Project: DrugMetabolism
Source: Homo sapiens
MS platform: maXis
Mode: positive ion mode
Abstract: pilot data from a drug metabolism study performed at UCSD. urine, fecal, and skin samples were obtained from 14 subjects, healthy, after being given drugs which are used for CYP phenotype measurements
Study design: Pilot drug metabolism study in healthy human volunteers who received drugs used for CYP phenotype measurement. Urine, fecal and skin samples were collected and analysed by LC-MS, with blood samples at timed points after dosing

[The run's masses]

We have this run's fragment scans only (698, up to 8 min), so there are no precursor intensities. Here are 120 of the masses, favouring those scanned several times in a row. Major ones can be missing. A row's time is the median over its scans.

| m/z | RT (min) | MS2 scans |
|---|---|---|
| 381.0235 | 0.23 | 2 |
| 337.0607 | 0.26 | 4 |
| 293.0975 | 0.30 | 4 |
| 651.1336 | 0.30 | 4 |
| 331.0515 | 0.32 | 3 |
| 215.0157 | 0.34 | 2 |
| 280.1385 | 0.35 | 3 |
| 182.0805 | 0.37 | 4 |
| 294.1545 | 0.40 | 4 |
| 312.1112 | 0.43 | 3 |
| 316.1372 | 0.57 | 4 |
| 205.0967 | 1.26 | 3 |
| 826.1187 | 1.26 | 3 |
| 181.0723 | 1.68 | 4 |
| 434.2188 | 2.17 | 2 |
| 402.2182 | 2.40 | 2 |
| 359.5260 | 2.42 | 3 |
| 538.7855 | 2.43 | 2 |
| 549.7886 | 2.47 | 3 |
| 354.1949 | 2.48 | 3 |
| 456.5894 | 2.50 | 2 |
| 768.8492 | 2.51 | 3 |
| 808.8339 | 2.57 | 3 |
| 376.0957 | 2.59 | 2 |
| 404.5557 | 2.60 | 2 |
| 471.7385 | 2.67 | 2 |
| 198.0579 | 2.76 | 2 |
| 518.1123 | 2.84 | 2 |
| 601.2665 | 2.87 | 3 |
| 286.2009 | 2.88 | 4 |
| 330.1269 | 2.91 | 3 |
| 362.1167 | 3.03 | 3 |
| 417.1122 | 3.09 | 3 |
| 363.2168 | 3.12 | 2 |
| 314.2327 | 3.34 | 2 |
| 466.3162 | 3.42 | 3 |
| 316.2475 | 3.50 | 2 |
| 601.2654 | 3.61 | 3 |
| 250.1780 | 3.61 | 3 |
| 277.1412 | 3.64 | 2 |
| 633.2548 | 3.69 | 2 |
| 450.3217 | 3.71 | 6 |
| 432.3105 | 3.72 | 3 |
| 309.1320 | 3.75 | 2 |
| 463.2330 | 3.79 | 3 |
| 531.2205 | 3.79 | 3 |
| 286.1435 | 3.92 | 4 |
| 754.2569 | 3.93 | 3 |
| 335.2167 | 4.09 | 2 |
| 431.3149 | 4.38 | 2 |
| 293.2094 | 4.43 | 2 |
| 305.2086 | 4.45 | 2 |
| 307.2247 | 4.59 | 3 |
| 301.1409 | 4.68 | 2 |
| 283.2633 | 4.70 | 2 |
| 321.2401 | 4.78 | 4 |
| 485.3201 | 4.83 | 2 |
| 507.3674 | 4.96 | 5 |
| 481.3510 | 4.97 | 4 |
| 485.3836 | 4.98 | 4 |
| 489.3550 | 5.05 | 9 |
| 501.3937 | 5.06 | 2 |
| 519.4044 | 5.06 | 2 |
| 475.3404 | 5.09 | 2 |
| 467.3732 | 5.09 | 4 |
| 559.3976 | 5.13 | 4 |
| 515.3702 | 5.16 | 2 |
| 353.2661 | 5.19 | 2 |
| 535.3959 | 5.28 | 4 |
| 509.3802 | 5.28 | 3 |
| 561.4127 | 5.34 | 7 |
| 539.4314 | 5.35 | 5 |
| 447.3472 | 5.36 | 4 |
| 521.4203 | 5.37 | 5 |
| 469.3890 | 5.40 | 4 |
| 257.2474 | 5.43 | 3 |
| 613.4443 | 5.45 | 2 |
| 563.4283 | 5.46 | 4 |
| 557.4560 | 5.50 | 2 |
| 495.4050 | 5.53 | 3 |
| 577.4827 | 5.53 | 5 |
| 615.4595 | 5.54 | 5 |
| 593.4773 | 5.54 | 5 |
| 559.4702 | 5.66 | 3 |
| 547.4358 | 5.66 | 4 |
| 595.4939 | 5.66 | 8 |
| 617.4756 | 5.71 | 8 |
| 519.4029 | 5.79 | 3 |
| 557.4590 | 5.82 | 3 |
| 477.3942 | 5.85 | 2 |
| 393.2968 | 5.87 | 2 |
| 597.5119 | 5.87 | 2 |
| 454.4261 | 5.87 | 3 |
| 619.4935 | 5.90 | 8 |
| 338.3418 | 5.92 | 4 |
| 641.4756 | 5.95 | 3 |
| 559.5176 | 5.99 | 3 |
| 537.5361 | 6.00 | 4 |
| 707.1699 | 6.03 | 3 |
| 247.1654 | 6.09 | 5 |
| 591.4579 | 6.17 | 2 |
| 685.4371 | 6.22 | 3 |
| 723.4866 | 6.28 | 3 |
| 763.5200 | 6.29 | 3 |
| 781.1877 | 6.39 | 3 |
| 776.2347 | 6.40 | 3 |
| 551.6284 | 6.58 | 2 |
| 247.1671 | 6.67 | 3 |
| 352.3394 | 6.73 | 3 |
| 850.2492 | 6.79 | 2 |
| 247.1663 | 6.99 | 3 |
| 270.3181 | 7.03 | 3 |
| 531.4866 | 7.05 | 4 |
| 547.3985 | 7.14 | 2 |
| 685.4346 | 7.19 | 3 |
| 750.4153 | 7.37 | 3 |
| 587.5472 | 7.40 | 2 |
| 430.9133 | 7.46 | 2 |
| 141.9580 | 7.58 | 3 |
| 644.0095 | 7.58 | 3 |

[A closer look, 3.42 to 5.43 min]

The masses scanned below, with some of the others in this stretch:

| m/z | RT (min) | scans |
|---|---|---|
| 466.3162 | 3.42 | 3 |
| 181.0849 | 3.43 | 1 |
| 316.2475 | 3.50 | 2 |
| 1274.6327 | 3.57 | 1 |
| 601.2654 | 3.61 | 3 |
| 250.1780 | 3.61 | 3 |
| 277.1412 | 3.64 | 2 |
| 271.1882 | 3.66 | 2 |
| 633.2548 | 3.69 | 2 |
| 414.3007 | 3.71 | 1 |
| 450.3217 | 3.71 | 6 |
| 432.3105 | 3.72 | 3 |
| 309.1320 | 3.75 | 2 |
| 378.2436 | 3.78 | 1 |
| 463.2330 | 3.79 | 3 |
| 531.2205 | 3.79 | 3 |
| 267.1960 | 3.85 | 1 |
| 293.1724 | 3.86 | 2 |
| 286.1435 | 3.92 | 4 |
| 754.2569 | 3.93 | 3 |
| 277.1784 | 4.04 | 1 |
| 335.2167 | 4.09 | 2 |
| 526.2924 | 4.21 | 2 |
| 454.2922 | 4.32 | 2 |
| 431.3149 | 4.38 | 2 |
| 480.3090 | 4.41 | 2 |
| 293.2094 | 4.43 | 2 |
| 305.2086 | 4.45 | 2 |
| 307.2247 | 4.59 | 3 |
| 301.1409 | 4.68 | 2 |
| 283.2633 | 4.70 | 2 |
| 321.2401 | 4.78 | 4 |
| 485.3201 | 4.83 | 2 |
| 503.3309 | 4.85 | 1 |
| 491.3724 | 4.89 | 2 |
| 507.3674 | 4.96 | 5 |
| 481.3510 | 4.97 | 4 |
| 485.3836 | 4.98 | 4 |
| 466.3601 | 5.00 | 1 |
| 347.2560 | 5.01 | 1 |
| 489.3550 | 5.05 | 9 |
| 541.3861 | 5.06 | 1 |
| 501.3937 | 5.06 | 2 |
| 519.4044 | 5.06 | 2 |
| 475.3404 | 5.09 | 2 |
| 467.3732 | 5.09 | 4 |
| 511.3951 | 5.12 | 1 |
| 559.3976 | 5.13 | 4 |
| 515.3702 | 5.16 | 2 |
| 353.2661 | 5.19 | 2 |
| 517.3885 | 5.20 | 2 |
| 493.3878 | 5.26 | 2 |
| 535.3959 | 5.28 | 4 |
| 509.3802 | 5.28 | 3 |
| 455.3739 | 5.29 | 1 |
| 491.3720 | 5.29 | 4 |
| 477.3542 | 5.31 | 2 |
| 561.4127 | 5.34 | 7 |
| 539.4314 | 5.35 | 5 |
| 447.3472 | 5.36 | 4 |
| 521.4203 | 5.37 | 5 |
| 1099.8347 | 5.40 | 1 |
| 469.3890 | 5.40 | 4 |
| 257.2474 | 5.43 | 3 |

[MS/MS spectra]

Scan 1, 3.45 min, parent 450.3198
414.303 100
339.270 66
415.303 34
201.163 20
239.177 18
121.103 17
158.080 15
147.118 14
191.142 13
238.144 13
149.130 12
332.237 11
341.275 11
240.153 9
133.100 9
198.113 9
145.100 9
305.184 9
[M+H]+ of C26H43NO5: Glycoursodeoxycholic acid, CC(CCC(=O)NCC(=O)O)C1CCC2C3C(O)CC4CC(O)CCC4(C)C3CCC12C, or an isomer much like it.
Candidates for C26H43NO5 [M+H]+, with the chance of each:
Glycoursodeoxycholic acid, CC(CCC(=O)NCC(=O)O)C1CCC2C3C(O)CC4CC(O)CCC4(C)C3CCC12C: 0.48
glycodeoxycholic acid, CC(CCC(=O)NCC(=O)O)C1CCC2C3CCC4CC(O)CCC4(C)C3CC(O)C12C: 0.17
Glycohyodeoxycholic acid, CC(CCC(=O)NCC(=O)O)C1CCC2C3CC(O)C4CC(O)CCC4(C)C3CCC12C: 0.04
none of these: 0.31
Fragment ions:
414.303 C26H40NO3+ loss of 2 H2O
339.270 C24H35O+
332.237 C24H30N+
239.177 C18H23+
238.144 C13H20NO3+
201.163 C15H21+
198.113 C10H16NO3+
191.142 C13H19O+
158.080 C7H12NO3+
147.118 C11H15+
145.100 C11H13+
133.100 C10H13+

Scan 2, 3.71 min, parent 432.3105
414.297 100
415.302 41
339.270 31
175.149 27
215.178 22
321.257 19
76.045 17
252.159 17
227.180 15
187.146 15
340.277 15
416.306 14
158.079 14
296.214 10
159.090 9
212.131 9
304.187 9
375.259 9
This mass peaks at the same time as that of scan 1, and together they fit one molecule, C26H43NO5, as [M+H]+ there and [M+H-H2O]+ here. The ion is then C26H42NO4+.
Fragment ions:
414.297 C26H40NO3+ loss of H2O
339.270 C24H35O+ loss of C2H7NO3
321.257 C24H33+
252.159 C14H22NO3+
227.180 C17H23+
215.178 C16H23+
187.146 C14H19+
175.149 C13H19+

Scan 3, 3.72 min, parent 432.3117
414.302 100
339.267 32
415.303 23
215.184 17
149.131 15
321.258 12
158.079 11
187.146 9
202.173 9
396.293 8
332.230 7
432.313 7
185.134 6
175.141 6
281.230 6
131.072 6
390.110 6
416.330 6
This mass peaks at the same time as that of scan 1, and together they fit one molecule, C26H43NO5, as [M+H]+ there and [M+H-H2O]+ here. That would make the ion C26H42NO4+.
Fragment ions:
432.313 precursor
414.302 C26H40NO3+ loss of H2O
396.293 C26H38NO2+ loss of 2 H2O
339.267 C24H35O+ loss of C2H7NO3
321.258 C24H33+
187.146 C14H19+
185.134 C14H17+
158.079 C7H12NO3+

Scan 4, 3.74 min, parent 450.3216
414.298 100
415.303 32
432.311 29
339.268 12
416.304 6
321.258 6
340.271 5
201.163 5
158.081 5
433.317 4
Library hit: Glycoursodeoxycholic acid; C26H43NO5; [M+H]+; O=C(O)CNC(=O)CCC(C)C1CCC2C3C(O)CC4CC(O)CCC4(C)C3CCC12C. The isomer Glycohyodeoxycholic acid (CC(CCC(=O)NCC(=O)O)C1CCC2C3CC(O)C4CC(O)CCC4(C)C3CCC12C) fits about as well.
Fragment ions:
432.311 C26H42NO4+ loss of H2O
414.298 C26H40NO3+ loss of 2 H2O
339.268 C24H35O+
321.258 C24H33+
201.163 C15H21+
158.081 C7H12NO3+

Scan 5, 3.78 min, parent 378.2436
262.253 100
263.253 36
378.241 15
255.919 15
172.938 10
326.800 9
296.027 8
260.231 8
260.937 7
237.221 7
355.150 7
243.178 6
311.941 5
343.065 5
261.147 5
Composition C18H37NO5P+; not identified further. A better scan would help confirm this. Some main peaks are unassigned, so the spectrum may be mixed.

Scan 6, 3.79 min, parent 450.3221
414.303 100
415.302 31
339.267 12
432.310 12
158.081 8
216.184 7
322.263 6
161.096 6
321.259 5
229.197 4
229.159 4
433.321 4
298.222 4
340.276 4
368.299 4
[M+H]+ of C26H43NO5: Glycoursodeoxycholic acid, CC(CCC(=O)NCC(=O)O)C1CCC2C3C(O)CC4CC(O)CCC4(C)C3CCC12C, or an isomer much like it. Class: Steroids and steroid derivatives.
Fragment ions:
432.310 C26H42NO4+ loss of H2O
414.303 C26H40NO3+ loss of 2 H2O
368.299 C25H38NO+
339.267 C24H35O+
321.259 C24H33+
229.197 C17H25+
229.159 C16H21O+
161.096 C11H13O+
158.081 C7H12NO3+

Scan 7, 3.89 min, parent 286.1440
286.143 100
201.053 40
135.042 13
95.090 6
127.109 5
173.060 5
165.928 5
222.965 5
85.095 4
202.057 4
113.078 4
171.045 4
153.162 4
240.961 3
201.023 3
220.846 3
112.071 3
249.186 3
Composition C17H20NO3+; not identified further. Class: Benzodioxoles.
Fragment ions:
286.143 precursor
201.053 C12H9O3+ loss of C5H11N
173.060 C11H9O2+
171.045 C11H7O2+

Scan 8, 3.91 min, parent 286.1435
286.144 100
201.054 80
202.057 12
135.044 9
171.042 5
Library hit: Piperine; C17H19NO3; [M+H]+; C(=CC=Cc1ccc2c(c1)OCO2)C(=O)N1CCCCC1. (Alkaloids and derivatives).
Fragment ions:
286.144 precursor
201.054 C12H9O3+ (*C(=O)C=CC=Cc1ccc2c(c1)OCO2)
171.042 C11H7O2+
135.044 C8H7O2+

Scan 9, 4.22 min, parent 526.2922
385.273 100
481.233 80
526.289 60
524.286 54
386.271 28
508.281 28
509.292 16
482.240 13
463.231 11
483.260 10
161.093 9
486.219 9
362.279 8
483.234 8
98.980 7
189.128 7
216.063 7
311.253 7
Lipid: LPE 22:6 (C27H44NO7P, [M+H]+).
Fragment ions:
508.281 C27H43NO6P+ loss of H2O
481.233 C25H38O7P+ loss of C2H7N
386.271 C24H36NO3+
385.273 C25H37O3+
362.279 C19H41NO3P+
216.063 C5H15NO6P+
189.128 C13H17O+

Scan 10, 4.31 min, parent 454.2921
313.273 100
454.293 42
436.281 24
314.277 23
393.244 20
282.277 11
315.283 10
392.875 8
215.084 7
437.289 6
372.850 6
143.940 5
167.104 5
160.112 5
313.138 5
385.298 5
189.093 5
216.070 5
Level 3: LPE 16:0 | C21H44NO7P | [M+H]+.
Fragment ions:
454.293 precursor
436.281 C21H43NO6P+ loss of H2O
393.244 C19H38O6P+ loss of C2H7NO
313.273 C19H37O3+
313.138 C12H26O7P+
282.277 C18H36NO+
160.112 C11H14N+

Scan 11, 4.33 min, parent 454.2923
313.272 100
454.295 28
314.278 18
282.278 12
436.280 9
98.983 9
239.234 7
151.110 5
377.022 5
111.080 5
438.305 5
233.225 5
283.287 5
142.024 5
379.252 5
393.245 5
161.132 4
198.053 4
lysophosphatidylethanolamine; LPE 16:0; C21H44NO7P; [M+H]+.
Fragment ions:
454.295 precursor
436.280 C21H43NO6P+ loss of H2O
313.272 C19H37O3+
282.278 C18H36NO+
239.234 C16H31O+
233.225 C17H29+
198.053 C5H13NO5P+
161.132 C12H17+
151.110 C10H15O+
111.080 C7H11O+
98.983 H4O4P+

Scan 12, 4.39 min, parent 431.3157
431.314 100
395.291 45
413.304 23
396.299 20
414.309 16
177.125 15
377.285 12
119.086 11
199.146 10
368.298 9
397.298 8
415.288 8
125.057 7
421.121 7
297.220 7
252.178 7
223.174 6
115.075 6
Composition C27H43O4+; not identified further.
Fragment ions:
431.314 precursor
415.288 C26H39O4+ loss of CH4
413.304 C27H41O3+ loss of H2O
395.291 C27H39O2+ loss of 2 H2O
377.285 C27H37O+ loss of 3 H2O
297.220 C21H29O+
199.146 C15H19+
119.086 C9H11+
115.075 C6H11O2+

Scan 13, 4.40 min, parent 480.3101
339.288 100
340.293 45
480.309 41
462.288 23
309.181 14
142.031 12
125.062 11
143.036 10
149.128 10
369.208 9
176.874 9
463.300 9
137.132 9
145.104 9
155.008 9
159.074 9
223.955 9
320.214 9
Level 3: LPE 18:1 | C23H46NO7P | [M+H]+.
Fragment ions:
480.309 precursor
339.288 C21H39O3+
309.181 C14H30O5P+
137.132 C10H17+

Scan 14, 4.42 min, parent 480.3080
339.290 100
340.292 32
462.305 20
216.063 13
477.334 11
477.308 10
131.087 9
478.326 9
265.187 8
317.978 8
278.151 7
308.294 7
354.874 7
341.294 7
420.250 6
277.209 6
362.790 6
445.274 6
[M+H]+ of LPE 18:1, C23H46NO7P (rule-based lipid annotation).
Fragment ions:
445.274 C23H42O6P+ loss of H2O + NH3
420.250 C20H39NO6P+ loss of C3H8O
339.290 C21H39O3+
308.294 C20H38NO+
278.151 C12H25NO4P+
216.063 C5H15NO6P+
131.087 C10H11+

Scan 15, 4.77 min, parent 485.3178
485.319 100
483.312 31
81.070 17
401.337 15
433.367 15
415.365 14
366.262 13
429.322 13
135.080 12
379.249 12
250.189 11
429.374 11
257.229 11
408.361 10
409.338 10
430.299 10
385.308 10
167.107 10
By mass alone: 81.070 C6H9+.

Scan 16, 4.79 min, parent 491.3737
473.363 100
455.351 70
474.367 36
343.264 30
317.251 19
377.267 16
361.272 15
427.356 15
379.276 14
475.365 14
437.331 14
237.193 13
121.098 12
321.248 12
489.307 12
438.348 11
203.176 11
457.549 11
Composition C30H51O5+; not identified further.
Fragment ions:
473.363 C30H49O4+ loss of H2O
455.351 C30H47O3+ loss of 2 H2O
437.331 C26H45O5+ loss of C4H6
427.356 C29H47O2+ loss of CH2O2 + H2O
377.267 C23H37O4+
361.272 C23H37O3+
343.264 C23H35O2+

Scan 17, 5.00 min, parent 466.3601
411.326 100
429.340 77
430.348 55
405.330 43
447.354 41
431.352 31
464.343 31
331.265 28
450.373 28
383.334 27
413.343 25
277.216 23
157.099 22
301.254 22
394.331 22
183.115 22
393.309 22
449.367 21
Best ion formula, uncertain: C28H49O5+. What was isolated is the M+1 isotope of that ion.

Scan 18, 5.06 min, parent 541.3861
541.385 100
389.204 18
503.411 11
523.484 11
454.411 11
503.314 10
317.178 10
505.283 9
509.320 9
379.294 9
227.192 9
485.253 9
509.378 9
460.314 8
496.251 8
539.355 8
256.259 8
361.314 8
Best ion formula, uncertain: C32H54NaO5+. This ion alone may not settle the call.

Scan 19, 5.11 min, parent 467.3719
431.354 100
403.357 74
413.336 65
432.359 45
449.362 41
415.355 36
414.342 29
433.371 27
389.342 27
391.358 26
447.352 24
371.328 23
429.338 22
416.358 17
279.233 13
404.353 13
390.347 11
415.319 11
Best ion formula, uncertain: C28H51O5+.
Fragment ions:
449.362 C28H49O4+ loss of H2O
431.354 C28H47O3+ loss of 2 H2O
415.319 C27H43O3+
403.357 C27H47O2+ loss of CH2O2 + H2O
391.358 C26H47O2+ loss of C2H4O3
389.342 C26H45O2+ loss of C2H6O3
371.328 C26H43O+
279.233 C18H31O2+

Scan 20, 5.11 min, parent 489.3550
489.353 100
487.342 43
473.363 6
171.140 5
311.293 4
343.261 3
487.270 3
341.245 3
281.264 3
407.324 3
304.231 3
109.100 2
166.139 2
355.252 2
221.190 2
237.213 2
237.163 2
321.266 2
Composition C30H49O5+; not identified further. A better scan would help confirm this.

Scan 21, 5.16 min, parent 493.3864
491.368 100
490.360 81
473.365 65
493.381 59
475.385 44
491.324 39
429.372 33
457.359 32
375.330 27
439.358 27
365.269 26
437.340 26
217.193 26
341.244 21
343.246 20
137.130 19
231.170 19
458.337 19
Mass differences fit 3 H2O to 439.358, CH2O2 + H2O to 429.372.

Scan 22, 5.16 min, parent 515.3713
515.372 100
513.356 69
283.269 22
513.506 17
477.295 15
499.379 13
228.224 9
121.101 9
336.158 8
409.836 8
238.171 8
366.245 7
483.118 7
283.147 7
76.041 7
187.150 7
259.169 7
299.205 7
Best ion formula, uncertain: C32H51O5+. This spectrum alone may not be enough to confirm it.

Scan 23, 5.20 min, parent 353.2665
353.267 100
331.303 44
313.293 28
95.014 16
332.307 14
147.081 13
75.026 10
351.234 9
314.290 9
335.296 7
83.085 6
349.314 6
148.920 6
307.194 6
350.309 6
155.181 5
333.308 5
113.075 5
Composition C19H38NaO4+; not identified further. This ion alone may not settle the call.

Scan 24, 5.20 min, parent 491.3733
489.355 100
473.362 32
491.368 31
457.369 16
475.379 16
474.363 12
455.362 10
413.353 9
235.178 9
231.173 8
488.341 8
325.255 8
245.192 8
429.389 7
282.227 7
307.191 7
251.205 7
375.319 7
Best ion formula, uncertain: C30H51O5+.

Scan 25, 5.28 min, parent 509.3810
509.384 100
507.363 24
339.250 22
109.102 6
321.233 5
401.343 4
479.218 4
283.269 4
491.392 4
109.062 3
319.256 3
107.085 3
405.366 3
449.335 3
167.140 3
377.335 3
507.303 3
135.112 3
Best ion formula, uncertain: C28H54NaO6+.

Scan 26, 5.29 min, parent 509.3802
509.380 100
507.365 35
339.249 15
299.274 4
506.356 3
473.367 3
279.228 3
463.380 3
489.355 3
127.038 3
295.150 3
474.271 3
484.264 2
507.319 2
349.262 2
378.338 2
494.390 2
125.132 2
Best ion formula, uncertain: C30H53O6+. A better scan would help confirm this.

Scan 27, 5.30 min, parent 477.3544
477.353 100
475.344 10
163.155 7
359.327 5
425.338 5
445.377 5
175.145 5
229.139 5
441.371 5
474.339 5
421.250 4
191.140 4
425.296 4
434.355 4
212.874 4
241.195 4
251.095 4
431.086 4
Best ion formula, uncertain: C27H50NaO5+. This ion alone may not settle the call.

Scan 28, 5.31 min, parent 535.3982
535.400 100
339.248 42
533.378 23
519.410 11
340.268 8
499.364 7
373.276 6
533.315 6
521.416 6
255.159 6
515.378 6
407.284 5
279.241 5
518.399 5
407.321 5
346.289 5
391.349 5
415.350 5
Unknown.

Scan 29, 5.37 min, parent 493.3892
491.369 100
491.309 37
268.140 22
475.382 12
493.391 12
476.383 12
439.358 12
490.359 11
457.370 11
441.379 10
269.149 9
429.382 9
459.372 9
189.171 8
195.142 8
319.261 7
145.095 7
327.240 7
Best ion formula, uncertain: C30H53O5+.

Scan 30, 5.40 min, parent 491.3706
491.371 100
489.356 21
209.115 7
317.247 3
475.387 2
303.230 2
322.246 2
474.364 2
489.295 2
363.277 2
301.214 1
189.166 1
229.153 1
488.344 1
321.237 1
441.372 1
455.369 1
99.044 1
Best ion formula, uncertain: C30H51O5+. A better scan would help confirm this.

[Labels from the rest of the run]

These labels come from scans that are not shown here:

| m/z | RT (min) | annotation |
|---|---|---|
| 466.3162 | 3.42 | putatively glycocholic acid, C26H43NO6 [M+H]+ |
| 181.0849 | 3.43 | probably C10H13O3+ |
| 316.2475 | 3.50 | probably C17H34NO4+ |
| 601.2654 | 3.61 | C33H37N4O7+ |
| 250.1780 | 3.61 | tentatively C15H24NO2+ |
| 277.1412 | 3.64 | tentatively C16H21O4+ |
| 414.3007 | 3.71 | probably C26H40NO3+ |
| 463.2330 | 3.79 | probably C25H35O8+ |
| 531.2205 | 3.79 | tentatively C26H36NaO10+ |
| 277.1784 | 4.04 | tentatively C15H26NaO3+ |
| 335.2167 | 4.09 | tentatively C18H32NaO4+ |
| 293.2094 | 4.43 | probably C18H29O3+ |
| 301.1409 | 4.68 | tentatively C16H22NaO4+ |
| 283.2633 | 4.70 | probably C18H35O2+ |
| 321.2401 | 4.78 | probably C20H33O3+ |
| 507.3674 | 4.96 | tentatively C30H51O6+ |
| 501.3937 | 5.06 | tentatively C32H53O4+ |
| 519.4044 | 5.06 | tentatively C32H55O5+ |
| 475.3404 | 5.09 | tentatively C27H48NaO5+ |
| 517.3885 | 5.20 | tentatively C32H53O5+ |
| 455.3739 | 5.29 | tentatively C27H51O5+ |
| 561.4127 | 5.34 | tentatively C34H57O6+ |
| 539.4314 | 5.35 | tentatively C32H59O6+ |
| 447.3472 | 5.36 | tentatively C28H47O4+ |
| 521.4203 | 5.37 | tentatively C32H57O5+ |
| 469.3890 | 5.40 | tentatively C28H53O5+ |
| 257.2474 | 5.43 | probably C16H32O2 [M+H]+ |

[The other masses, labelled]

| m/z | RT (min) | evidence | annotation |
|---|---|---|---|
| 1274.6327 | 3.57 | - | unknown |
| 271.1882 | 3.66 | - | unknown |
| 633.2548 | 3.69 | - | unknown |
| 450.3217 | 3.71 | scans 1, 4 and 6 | Glycoursodeoxycholic acid or an isomer, C26H43NO5 [M+H]+ |
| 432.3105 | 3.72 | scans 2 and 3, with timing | probably [M+H-H2O]+ of the molecule that gives 450.3217 (Glycoursodeoxycholic acid or an isomer) |
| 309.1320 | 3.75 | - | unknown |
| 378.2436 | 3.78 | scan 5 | probably C18H37NO5P+ (the spectrum may be mixed) |
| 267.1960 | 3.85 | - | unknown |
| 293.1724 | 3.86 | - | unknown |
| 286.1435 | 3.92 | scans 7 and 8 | putatively Piperine, C17H19NO3 [M+H]+ |
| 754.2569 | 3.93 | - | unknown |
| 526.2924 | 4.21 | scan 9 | LPE 22:6, C27H44NO7P [M+H]+ |
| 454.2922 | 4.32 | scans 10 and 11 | LPE 16:0, C21H44NO7P [M+H]+ |
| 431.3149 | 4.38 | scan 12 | C27H43O4+ |
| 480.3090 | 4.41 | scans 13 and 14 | LPE 18:1, C23H46NO7P [M+H]+ |
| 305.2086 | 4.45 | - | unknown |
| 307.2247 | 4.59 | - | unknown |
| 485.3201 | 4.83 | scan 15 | unknown |
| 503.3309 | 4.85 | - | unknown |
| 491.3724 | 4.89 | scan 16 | C30H51O5+ |
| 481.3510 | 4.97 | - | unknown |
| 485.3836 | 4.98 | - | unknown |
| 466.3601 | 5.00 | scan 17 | perhaps an isotope peak of C28H49O5+ |
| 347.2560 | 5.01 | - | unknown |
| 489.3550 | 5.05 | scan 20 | probably C30H49O5+ |
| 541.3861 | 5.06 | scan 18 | tentatively C32H54NaO5+ |
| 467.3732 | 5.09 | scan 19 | tentatively C28H51O5+ |
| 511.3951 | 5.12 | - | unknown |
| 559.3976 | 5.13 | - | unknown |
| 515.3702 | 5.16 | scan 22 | tentatively C32H51O5+ |
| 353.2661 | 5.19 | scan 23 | probably C19H38NaO4+ |
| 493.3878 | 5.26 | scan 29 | tentatively C30H53O5+ |
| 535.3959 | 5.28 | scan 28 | unknown |
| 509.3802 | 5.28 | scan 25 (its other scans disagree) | tentatively C28H54NaO6+ |
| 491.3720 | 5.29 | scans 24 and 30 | tentatively C30H51O5+ |
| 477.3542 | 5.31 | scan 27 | tentatively C27H50NaO5+ |
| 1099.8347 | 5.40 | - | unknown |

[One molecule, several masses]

- At 3.71 min, 2 masses probably come from one molecule, Glycoursodeoxycholic acid or an isomer (C26H43NO5): 450.3217 [M+H]+ and 432.3105 [M+H-H2O]+.